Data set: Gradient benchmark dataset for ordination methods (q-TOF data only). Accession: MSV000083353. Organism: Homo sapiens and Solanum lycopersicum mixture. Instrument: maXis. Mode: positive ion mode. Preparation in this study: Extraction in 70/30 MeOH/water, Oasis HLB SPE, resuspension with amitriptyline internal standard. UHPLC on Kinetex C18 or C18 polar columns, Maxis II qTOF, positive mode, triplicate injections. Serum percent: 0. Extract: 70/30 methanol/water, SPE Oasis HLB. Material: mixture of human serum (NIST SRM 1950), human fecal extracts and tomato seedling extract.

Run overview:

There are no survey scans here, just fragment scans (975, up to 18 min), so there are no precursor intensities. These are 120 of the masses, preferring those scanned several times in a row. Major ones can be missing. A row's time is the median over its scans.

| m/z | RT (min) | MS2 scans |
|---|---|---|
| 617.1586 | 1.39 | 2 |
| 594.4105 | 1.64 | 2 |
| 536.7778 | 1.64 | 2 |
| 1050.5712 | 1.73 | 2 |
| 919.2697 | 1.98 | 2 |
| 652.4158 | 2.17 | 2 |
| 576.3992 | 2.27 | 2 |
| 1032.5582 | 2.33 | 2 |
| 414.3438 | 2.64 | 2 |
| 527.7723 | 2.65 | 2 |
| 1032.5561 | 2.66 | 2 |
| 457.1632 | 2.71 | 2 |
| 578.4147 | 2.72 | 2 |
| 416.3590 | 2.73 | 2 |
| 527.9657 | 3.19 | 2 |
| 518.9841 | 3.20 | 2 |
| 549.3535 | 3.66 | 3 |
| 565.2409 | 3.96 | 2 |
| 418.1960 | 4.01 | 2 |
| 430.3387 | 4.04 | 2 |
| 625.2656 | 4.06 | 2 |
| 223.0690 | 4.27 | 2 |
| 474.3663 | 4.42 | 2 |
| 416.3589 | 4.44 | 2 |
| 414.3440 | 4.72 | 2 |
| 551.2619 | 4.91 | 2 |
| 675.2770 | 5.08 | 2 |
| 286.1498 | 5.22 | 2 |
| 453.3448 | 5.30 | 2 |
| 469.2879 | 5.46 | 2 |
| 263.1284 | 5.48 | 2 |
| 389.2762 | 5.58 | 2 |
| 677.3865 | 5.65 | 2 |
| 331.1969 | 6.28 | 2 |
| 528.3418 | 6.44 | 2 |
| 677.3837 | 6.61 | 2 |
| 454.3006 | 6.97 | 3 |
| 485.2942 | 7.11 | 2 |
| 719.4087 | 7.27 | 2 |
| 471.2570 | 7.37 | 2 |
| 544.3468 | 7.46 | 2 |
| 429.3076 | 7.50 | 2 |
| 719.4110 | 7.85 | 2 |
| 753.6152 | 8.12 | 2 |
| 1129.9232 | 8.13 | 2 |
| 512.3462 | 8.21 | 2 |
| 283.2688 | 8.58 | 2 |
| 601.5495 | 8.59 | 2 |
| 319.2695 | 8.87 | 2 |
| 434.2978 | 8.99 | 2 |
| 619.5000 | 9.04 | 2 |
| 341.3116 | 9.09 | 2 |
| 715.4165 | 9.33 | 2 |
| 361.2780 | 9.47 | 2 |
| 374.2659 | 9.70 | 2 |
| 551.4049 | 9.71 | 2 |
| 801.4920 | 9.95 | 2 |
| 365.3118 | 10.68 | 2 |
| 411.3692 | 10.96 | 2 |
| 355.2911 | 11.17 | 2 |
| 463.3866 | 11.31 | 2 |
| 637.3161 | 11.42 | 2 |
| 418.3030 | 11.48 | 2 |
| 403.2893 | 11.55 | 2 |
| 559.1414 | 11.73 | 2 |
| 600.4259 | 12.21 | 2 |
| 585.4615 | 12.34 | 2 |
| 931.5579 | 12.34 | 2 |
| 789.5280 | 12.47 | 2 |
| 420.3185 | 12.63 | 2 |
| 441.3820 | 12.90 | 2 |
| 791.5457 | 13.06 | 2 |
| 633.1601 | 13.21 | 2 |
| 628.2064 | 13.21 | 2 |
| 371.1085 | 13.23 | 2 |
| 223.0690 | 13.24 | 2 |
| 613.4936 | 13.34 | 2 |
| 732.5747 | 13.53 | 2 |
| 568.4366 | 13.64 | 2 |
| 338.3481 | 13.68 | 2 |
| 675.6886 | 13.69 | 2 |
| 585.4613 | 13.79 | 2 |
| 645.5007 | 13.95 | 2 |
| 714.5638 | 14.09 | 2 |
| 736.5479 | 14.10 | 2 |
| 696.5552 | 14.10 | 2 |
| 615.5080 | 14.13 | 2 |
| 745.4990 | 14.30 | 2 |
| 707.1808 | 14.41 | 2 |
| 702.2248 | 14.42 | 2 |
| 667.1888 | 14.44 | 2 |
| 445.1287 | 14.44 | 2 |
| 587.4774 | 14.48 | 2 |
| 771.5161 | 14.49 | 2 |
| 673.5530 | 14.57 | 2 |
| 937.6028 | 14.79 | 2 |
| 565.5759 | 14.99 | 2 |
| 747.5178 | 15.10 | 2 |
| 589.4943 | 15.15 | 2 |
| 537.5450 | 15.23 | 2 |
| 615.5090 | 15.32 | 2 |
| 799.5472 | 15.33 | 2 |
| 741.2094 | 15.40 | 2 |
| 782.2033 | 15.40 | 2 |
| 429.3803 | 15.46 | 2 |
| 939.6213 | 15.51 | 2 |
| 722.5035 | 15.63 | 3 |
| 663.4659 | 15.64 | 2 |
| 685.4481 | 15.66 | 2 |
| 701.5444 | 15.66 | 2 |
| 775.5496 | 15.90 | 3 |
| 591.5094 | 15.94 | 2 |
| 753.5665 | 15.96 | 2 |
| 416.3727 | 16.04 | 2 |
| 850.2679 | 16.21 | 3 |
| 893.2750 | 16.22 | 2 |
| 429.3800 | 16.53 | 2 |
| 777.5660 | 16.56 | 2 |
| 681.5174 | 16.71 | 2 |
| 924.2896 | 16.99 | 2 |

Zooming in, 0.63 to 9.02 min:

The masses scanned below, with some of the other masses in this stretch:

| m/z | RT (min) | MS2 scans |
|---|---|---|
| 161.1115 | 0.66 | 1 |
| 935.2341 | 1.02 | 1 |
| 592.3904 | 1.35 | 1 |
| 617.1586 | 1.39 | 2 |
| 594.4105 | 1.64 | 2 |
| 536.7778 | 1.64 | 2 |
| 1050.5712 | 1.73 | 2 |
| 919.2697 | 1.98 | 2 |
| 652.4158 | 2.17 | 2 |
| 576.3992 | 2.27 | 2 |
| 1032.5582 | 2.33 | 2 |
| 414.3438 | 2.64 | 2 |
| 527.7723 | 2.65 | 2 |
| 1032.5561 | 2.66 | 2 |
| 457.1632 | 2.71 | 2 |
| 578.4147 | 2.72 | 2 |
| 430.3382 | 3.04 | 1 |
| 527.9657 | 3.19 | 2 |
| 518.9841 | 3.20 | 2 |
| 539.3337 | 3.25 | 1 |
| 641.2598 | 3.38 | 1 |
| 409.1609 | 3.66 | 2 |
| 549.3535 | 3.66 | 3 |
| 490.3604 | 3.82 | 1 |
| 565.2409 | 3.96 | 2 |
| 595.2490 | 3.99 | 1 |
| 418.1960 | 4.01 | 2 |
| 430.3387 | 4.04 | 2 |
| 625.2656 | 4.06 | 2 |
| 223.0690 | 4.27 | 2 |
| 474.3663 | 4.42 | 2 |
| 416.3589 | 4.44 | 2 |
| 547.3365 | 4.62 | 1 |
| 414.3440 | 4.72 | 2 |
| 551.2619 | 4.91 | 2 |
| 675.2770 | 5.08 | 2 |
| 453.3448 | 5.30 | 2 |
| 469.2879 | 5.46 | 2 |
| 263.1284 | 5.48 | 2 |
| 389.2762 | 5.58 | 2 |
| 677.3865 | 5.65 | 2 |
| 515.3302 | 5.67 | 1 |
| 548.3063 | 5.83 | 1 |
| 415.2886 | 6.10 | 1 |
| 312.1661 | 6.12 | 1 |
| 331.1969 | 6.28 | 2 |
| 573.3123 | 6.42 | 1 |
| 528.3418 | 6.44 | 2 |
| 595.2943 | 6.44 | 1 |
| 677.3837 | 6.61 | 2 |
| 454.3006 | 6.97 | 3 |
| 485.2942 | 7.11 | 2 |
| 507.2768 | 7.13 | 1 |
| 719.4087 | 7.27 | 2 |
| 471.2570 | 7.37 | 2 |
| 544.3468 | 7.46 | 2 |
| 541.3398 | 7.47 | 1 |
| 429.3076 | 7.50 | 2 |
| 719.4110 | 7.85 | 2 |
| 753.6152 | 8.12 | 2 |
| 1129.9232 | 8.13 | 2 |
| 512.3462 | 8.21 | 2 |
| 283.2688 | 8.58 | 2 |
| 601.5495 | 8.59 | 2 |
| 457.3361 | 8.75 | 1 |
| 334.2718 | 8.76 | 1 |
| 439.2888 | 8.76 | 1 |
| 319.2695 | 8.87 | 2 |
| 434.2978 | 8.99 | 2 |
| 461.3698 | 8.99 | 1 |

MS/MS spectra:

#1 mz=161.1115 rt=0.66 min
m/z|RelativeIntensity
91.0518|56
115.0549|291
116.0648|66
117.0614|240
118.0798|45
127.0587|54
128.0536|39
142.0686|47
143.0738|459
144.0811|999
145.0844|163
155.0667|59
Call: Ion formula probably C7H17N2S+. Another ion of the same compound would help confirm this.

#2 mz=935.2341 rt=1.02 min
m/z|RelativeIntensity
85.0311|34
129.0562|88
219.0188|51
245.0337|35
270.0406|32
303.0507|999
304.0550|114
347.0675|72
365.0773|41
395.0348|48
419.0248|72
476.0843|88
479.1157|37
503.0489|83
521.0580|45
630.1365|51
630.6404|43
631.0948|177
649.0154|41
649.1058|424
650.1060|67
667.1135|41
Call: Ion formula probably C38H47O27+. Estimated probability 0.58.
Peaks: m/z 649.0154 C22H17O23+ | m/z 631.0948 C21H27O22+ | m/z 419.0248 C18H11O12+ | m/z 365.0773 C24H13O4+ | m/z 303.0507 C15H11O7+ | m/z 129.0562 C6H9O3+

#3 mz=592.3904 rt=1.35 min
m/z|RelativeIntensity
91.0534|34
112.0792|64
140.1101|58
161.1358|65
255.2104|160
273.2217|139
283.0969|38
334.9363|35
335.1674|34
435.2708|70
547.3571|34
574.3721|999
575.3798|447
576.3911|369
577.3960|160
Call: Ion formula probably C33H54NO8+. Estimated probability 0.67.
Peaks: m/z 574.3721 C33H52NO7+ (loss of H2O) | m/z 435.2708 C25H39O6+ | m/z 273.2217 C19H29O+ | m/z 255.2104 C19H27+

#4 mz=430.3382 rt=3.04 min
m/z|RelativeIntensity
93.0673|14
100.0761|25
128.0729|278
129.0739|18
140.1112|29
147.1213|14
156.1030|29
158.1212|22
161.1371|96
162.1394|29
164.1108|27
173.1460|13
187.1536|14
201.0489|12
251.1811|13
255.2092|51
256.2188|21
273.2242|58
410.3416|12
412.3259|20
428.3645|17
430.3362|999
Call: C27H44NO3+; most likely C27H43NO3 as [M+H]+. No structure assigned.

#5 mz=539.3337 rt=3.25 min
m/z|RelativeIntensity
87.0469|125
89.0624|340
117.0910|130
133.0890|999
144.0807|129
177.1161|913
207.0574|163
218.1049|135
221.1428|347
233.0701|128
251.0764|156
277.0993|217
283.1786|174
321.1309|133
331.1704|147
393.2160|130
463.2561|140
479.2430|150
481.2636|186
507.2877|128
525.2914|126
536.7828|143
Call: Ion formula probably C31H48NaO6+. Another ion of the same compound would help confirm this. Much of the strong signal is not assigned to this ion.

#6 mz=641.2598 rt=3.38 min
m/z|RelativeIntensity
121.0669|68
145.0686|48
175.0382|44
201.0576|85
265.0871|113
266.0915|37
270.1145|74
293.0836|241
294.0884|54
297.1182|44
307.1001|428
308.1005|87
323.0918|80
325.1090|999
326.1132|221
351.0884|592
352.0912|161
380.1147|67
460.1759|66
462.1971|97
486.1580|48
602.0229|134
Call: C35H37N4O8+; most likely C35H36N4O8 as [M+H]+. No structure assigned. Estimated probability 0.76.
Peaks: m/z 486.1580 C28H24NO7+ | m/z 380.1147 C21H18NO6+ | m/z 297.1182 C12H17N4O5+ | m/z 265.0871 C17H13O3+ | m/z 175.0382 C10H7O3+

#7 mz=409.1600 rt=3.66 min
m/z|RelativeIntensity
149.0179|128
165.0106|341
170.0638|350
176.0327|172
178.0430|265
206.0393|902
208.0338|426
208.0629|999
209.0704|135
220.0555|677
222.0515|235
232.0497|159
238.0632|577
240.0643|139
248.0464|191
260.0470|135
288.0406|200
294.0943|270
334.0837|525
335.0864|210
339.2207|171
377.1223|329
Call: Likely metal adduct ion. Estimated probability 0.68.

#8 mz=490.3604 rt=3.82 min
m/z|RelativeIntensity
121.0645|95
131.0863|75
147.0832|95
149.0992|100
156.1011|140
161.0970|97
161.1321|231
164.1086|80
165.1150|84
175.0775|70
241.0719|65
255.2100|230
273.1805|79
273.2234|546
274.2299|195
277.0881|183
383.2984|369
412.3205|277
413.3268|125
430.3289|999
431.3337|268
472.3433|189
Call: Ion formula probably C30H49O5+. What was isolated is the M+1 isotope of that ion. Estimated probability 0.70.

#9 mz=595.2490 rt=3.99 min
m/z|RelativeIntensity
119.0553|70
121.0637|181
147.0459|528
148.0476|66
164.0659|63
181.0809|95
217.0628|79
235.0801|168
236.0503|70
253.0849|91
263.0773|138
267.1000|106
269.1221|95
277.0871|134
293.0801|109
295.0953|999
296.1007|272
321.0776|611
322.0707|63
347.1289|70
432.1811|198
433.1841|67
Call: Ion formula probably C35H35N2O7+. A better scan would help confirm this. Estimated probability 0.71.
Peaks: m/z 432.1811 C26H26NO5+ | m/z 347.1289 C22H19O4+ | m/z 322.0707 C18H12NO5+ | m/z 321.0776 C19H13O5+ | m/z 277.0871 C18H13O3+ | m/z 253.0849 C16H13O3+ | m/z 235.0801 C9H15O7+ | m/z 181.0809 C5H13N2O5+ | m/z 121.0637 C8H9O+
Ranked candidates for C35H34N2O7 [M+H]+: COc1cc(C2Oc3ccc(C=CC(=O)NCCc4ccc(O)cc4)cc3C2C(=O)NCCc2ccc(O)cc2)ccc1O (39%) | other (61%)

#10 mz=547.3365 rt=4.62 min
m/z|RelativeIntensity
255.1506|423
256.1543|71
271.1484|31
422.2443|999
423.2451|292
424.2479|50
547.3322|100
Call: C32H43N4O4+; most likely C32H42N4O4 as [M+H]+. No structure assigned. Estimated probability 0.80.
Peaks: m/z 547.3322 C32H43N4O4+ precursor | m/z 255.1506 C16H19N2O+

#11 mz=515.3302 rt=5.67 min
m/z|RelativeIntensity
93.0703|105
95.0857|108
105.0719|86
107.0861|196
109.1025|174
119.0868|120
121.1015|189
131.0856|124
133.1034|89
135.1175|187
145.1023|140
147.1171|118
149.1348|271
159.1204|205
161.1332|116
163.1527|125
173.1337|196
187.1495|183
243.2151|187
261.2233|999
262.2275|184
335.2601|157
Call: Ion formula probably C29H48NaO6+. A better scan would help confirm this. Estimated probability 0.71.
Peaks: m/z 335.2601 C21H35O3+ | m/z 261.2233 C18H29O+ | m/z 187.1495 C14H19+ | m/z 173.1337 C13H17+ | m/z 161.1332 C12H17+ | m/z 147.1171 C11H15+ | m/z 145.1023 C11H13+ | m/z 135.1175 C10H15+ | m/z 131.0856 C10H11+ | m/z 121.1015 C9H13+ | m/z 119.0868 C9H11+ | m/z 109.1025 C8H13+ | m/z 107.0861 C8H11+ | m/z 95.0857 C7H11+ | m/z 93.0703 C7H9+

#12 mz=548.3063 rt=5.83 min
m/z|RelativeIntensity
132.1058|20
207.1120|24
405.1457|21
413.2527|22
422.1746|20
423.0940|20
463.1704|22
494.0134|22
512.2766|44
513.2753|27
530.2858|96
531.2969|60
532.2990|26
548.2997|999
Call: [M+H]+ of C33H41NO6; best candidate, uncertain: Prostaglandin E2 p-benzamidophenyl ester, CCCCCC(O)C=CC1C(O)CC(=O)C1CC=CCCCC(=O)Oc1ccc(NC(=O)c2ccccc2)cc1. A better scan would help confirm this. Estimated probability 0.66.
Peaks: m/z 548.2997 C33H42NO6+ precursor | m/z 530.2858 C33H40NO5+ (loss of H2O) | m/z 512.2766 C33H38NO4+ (loss of 2 H2O)
Ranked candidates for C33H41NO6 [M+H]+: Prostaglandin E2 p-benzamidophenyl ester, CCCCCC(O)C=CC1C(O)CC(=O)C1CC=CCCCC(=O)Oc1ccc(NC(=O)c2ccccc2)cc1 (66%) | other (34%)

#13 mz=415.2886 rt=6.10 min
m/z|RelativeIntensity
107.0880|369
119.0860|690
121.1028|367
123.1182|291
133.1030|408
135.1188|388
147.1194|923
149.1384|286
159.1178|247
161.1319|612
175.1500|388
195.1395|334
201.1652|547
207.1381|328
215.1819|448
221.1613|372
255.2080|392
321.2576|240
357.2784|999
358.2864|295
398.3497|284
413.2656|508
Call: Ion formula probably C26H39O4+. May be an in-source fragment. Estimated probability 0.57.
Peaks: m/z 357.2784 C24H37O2+ (loss of C2H2O2) | m/z 321.2576 C24H33+ (loss of C2H6O4) | m/z 255.2080 C19H27+ | m/z 207.1381 C13H19O2+ | m/z 201.1652 C15H21+ | m/z 195.1395 C12H19O2+ | m/z 175.1500 C13H19+ | m/z 161.1319 C12H17+ | m/z 159.1178 C12H15+ | m/z 133.1030 C10H13+ | m/z 123.1182 C9H15+ | m/z 121.1028 C9H13+ | m/z 119.0860 C9H11+

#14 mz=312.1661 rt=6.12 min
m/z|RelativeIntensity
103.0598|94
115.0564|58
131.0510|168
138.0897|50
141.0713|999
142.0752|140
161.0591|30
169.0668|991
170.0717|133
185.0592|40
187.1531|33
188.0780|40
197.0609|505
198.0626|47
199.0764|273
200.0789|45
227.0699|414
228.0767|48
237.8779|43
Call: Ion formula probably C16H26NO3S+. Estimated probability 0.63.
Peaks: m/z 199.0764 C10H15O2S+ | m/z 197.0609 C10H13O2S+ | m/z 169.0668 C9H13OS+ | m/z 138.0897 C8H12NO+ | m/z 115.0564 C6H11S+

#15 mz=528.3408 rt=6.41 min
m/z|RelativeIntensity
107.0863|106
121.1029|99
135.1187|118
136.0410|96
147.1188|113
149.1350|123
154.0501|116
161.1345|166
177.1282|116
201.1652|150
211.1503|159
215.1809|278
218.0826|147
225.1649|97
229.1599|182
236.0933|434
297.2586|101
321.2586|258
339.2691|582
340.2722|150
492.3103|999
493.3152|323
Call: Ion formula probably C26H52NNaO6P+. Another ion of the same compound would help confirm this. Estimated probability 0.51.
Peaks: m/z 229.1599 C16H21O+ | m/z 225.1649 C17H21+ | m/z 215.1809 C16H23+ | m/z 211.1503 C16H19+ | m/z 201.1652 C15H21+ | m/z 177.1282 C12H17O+ | m/z 154.0501 C7H8NO3+ | m/z 121.1029 C9H13+ | m/z 107.0863 C8H11+

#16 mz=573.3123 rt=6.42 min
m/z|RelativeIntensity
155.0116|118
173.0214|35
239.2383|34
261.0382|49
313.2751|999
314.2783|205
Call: Probably LPI 16:0, C25H49O12P, as [M+H]+. Estimated probability 0.90.
Peaks: m/z 313.2751 C19H37O3+

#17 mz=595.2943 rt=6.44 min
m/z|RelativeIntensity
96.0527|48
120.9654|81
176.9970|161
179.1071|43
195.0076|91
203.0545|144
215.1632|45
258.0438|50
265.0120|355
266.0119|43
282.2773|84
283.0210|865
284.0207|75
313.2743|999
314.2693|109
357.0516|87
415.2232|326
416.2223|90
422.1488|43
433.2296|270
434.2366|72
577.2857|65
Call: Comes out with scan 16, and the two masses fit one molecule, C25H49O12P, as [M+H]+ there and [M+Na]+ here. Probably LPI 16:0, C25H49O12P, as [M+Na]+. Estimated probability 0.82.
Peaks: m/z 415.2232 C19H37NaO6P+ | m/z 357.0516 C9H19NaO11P+ | m/z 313.2743 C19H37O3+ | m/z 215.1632 C12H23O3+ | m/z 179.1071 C11H15O2+

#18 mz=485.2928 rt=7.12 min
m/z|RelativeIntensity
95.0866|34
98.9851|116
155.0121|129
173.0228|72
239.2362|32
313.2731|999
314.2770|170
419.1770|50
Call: Tentatively the lipid LPG 16:0 (C22H45O9P, [M+H]+). Another ion of the same compound would help confirm this. Estimated probability 0.70.
Peaks: m/z 313.2731 C19H37O3+ | m/z 98.9851 H4O4P+

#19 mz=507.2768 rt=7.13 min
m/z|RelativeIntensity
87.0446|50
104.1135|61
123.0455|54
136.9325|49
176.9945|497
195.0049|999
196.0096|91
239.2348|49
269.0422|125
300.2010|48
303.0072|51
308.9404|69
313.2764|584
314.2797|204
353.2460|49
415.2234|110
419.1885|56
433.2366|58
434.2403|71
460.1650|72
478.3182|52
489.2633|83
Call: Elutes with scan 18, and the two masses fit one molecule, C22H45O9P, as [M+H]+ there and [M+Na]+ here. Probably LPG 16:0, C22H45O9P, as [M+Na]+. Estimated probability 0.81.
Peaks: m/z 489.2633 C22H43NaO8P+ (loss of H2O) | m/z 353.2460 C17H38O5P+ | m/z 313.2764 C19H37O3+ | m/z 239.2348 C16H31O+ | m/z 123.0455 C7H7O2+ | m/z 87.0446 C4H7O2+

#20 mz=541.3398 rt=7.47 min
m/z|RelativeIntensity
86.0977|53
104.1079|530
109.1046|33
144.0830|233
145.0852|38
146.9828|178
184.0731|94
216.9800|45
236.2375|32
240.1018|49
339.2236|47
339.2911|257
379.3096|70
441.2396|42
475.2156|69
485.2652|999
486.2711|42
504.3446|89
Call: Ion formula probably C30H45N4O5+. The call may need more than this one scan. Much of the strong signal is not assigned to this ion.

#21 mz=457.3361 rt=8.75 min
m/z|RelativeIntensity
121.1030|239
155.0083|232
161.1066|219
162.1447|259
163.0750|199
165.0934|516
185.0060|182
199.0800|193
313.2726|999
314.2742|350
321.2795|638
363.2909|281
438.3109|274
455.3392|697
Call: Ion formula probably C29H45O4+. A better scan would help confirm this.

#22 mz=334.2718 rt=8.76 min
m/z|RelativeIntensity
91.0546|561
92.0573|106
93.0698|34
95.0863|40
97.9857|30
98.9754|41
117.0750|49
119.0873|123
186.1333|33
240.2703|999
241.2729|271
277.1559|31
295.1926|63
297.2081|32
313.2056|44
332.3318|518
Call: Ion formula probably C21H36NO2+.

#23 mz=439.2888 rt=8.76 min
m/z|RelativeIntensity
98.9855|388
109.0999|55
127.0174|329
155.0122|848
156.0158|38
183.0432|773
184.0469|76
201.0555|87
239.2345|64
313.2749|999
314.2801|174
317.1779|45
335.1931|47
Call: Tentatively CCCCCCCCCCCCCCCC(=O)OCC(O)COP(=O)(O)OCC or a related isomer (C21H43O7P, [M+H]+).

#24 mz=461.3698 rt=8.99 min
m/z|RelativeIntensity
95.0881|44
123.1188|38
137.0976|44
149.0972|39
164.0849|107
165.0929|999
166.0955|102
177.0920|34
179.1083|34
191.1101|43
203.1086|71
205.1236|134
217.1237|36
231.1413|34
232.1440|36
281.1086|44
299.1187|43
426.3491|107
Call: Ion formula probably C28H49N2O3+. Estimated probability 0.59.
Peaks: m/z 205.1236 C13H17O2+ | m/z 203.1086 C13H15O2+ | m/z 165.0929 C10H13O2+ | m/z 137.0976 C9H13O+

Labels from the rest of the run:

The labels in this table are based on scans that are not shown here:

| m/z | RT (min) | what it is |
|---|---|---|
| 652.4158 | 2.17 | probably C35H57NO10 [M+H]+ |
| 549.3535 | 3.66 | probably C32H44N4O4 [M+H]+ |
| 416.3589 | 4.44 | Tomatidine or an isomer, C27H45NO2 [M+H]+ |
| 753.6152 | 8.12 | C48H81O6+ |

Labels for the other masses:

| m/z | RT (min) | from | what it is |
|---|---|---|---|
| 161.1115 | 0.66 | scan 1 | tentatively C7H17N2S+ |
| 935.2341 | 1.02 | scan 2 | tentatively C38H47O27+ |
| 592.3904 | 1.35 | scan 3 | tentatively C33H54NO8+ |
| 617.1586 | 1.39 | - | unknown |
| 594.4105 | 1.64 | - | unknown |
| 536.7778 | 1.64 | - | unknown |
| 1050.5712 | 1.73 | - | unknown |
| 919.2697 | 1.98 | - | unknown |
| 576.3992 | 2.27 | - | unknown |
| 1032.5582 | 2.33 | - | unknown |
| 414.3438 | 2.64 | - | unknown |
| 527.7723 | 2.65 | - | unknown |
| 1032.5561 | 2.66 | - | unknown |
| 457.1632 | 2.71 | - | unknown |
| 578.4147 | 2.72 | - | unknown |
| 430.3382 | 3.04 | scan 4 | probably C27H43NO3 [M+H]+ |
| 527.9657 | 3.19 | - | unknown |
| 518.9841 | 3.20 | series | probably a PEG-type polymer or detergent, in a series 44.026 Da apart in neutral mass |
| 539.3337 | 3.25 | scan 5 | tentatively C31H48NaO6+ (the spectrum may be mixed) |
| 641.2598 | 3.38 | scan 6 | probably C35H36N4O8 [M+H]+ |
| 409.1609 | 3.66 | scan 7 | probably a metal adduct ion |
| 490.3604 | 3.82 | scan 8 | perhaps an isotope peak of C30H49O5+ |
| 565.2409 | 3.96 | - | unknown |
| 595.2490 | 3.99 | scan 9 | tentatively C35H35N2O7+ |
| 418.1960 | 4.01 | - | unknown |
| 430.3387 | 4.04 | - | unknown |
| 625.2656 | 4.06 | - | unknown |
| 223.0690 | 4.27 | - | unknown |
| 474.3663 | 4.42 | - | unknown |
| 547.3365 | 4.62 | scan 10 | probably C32H42N4O4 [M+H]+ |
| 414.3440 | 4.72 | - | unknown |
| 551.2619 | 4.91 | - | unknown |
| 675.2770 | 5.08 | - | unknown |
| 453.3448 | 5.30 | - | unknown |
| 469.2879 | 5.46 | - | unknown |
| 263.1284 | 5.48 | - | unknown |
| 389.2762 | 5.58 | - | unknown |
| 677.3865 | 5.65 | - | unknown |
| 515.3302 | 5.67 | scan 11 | tentatively C29H48NaO6+ |
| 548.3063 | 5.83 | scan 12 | tentatively Prostaglandin E2 p-benzamidophenyl ester, C33H41NO6 [M+H]+ |
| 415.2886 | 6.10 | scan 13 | tentatively C26H39O4+ |
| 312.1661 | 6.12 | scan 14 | tentatively C16H26NO3S+ |
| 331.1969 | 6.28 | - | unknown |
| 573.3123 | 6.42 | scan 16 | likely LPI 16:0, C25H49O12P [M+H]+ |
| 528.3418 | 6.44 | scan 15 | tentatively C26H52NNaO6P+ |
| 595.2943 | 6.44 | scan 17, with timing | probably [M+Na]+ of the molecule that gives 573.3123 (likely LPI 16:0) |
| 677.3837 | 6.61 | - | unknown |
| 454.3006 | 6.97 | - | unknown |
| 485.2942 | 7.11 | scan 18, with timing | probably [M+H]+ of the molecule that gives 507.2768 (likely LPG 16:0) |
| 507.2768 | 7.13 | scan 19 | likely LPG 16:0, C22H45O9P [M+Na]+ |
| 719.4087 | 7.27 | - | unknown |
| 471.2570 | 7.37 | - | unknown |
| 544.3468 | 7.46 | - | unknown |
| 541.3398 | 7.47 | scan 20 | tentatively C30H45N4O5+ (the spectrum may be mixed) |
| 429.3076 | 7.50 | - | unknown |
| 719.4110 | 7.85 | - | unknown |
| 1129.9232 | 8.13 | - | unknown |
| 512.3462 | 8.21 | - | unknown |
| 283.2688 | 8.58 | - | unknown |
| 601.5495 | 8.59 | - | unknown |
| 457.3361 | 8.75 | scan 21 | tentatively C29H45O4+ |
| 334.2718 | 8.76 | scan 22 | tentatively C21H36NO2+ |
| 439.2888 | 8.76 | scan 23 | tentatively CCCCCCCCCCCCCCCC(=O)OCC(O)COP(=O)(O)OCC or an isomer, C21H43O7P [M+H]+ |
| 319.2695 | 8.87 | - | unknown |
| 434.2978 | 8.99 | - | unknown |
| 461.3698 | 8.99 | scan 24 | tentatively C28H49N2O3+ |

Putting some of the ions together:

- At 6.42 min, 2 masses probably come from one molecule, likely LPI 16:0 (C25H49O12P): 573.3123 [M+H]+ and 595.2943 [M+Na]+.
- At 7.13 min, 2 masses probably come from one molecule, likely LPG 16:0 (C22H45O9P): 507.2768 [M+Na]+ and 485.2942 [M+H]+.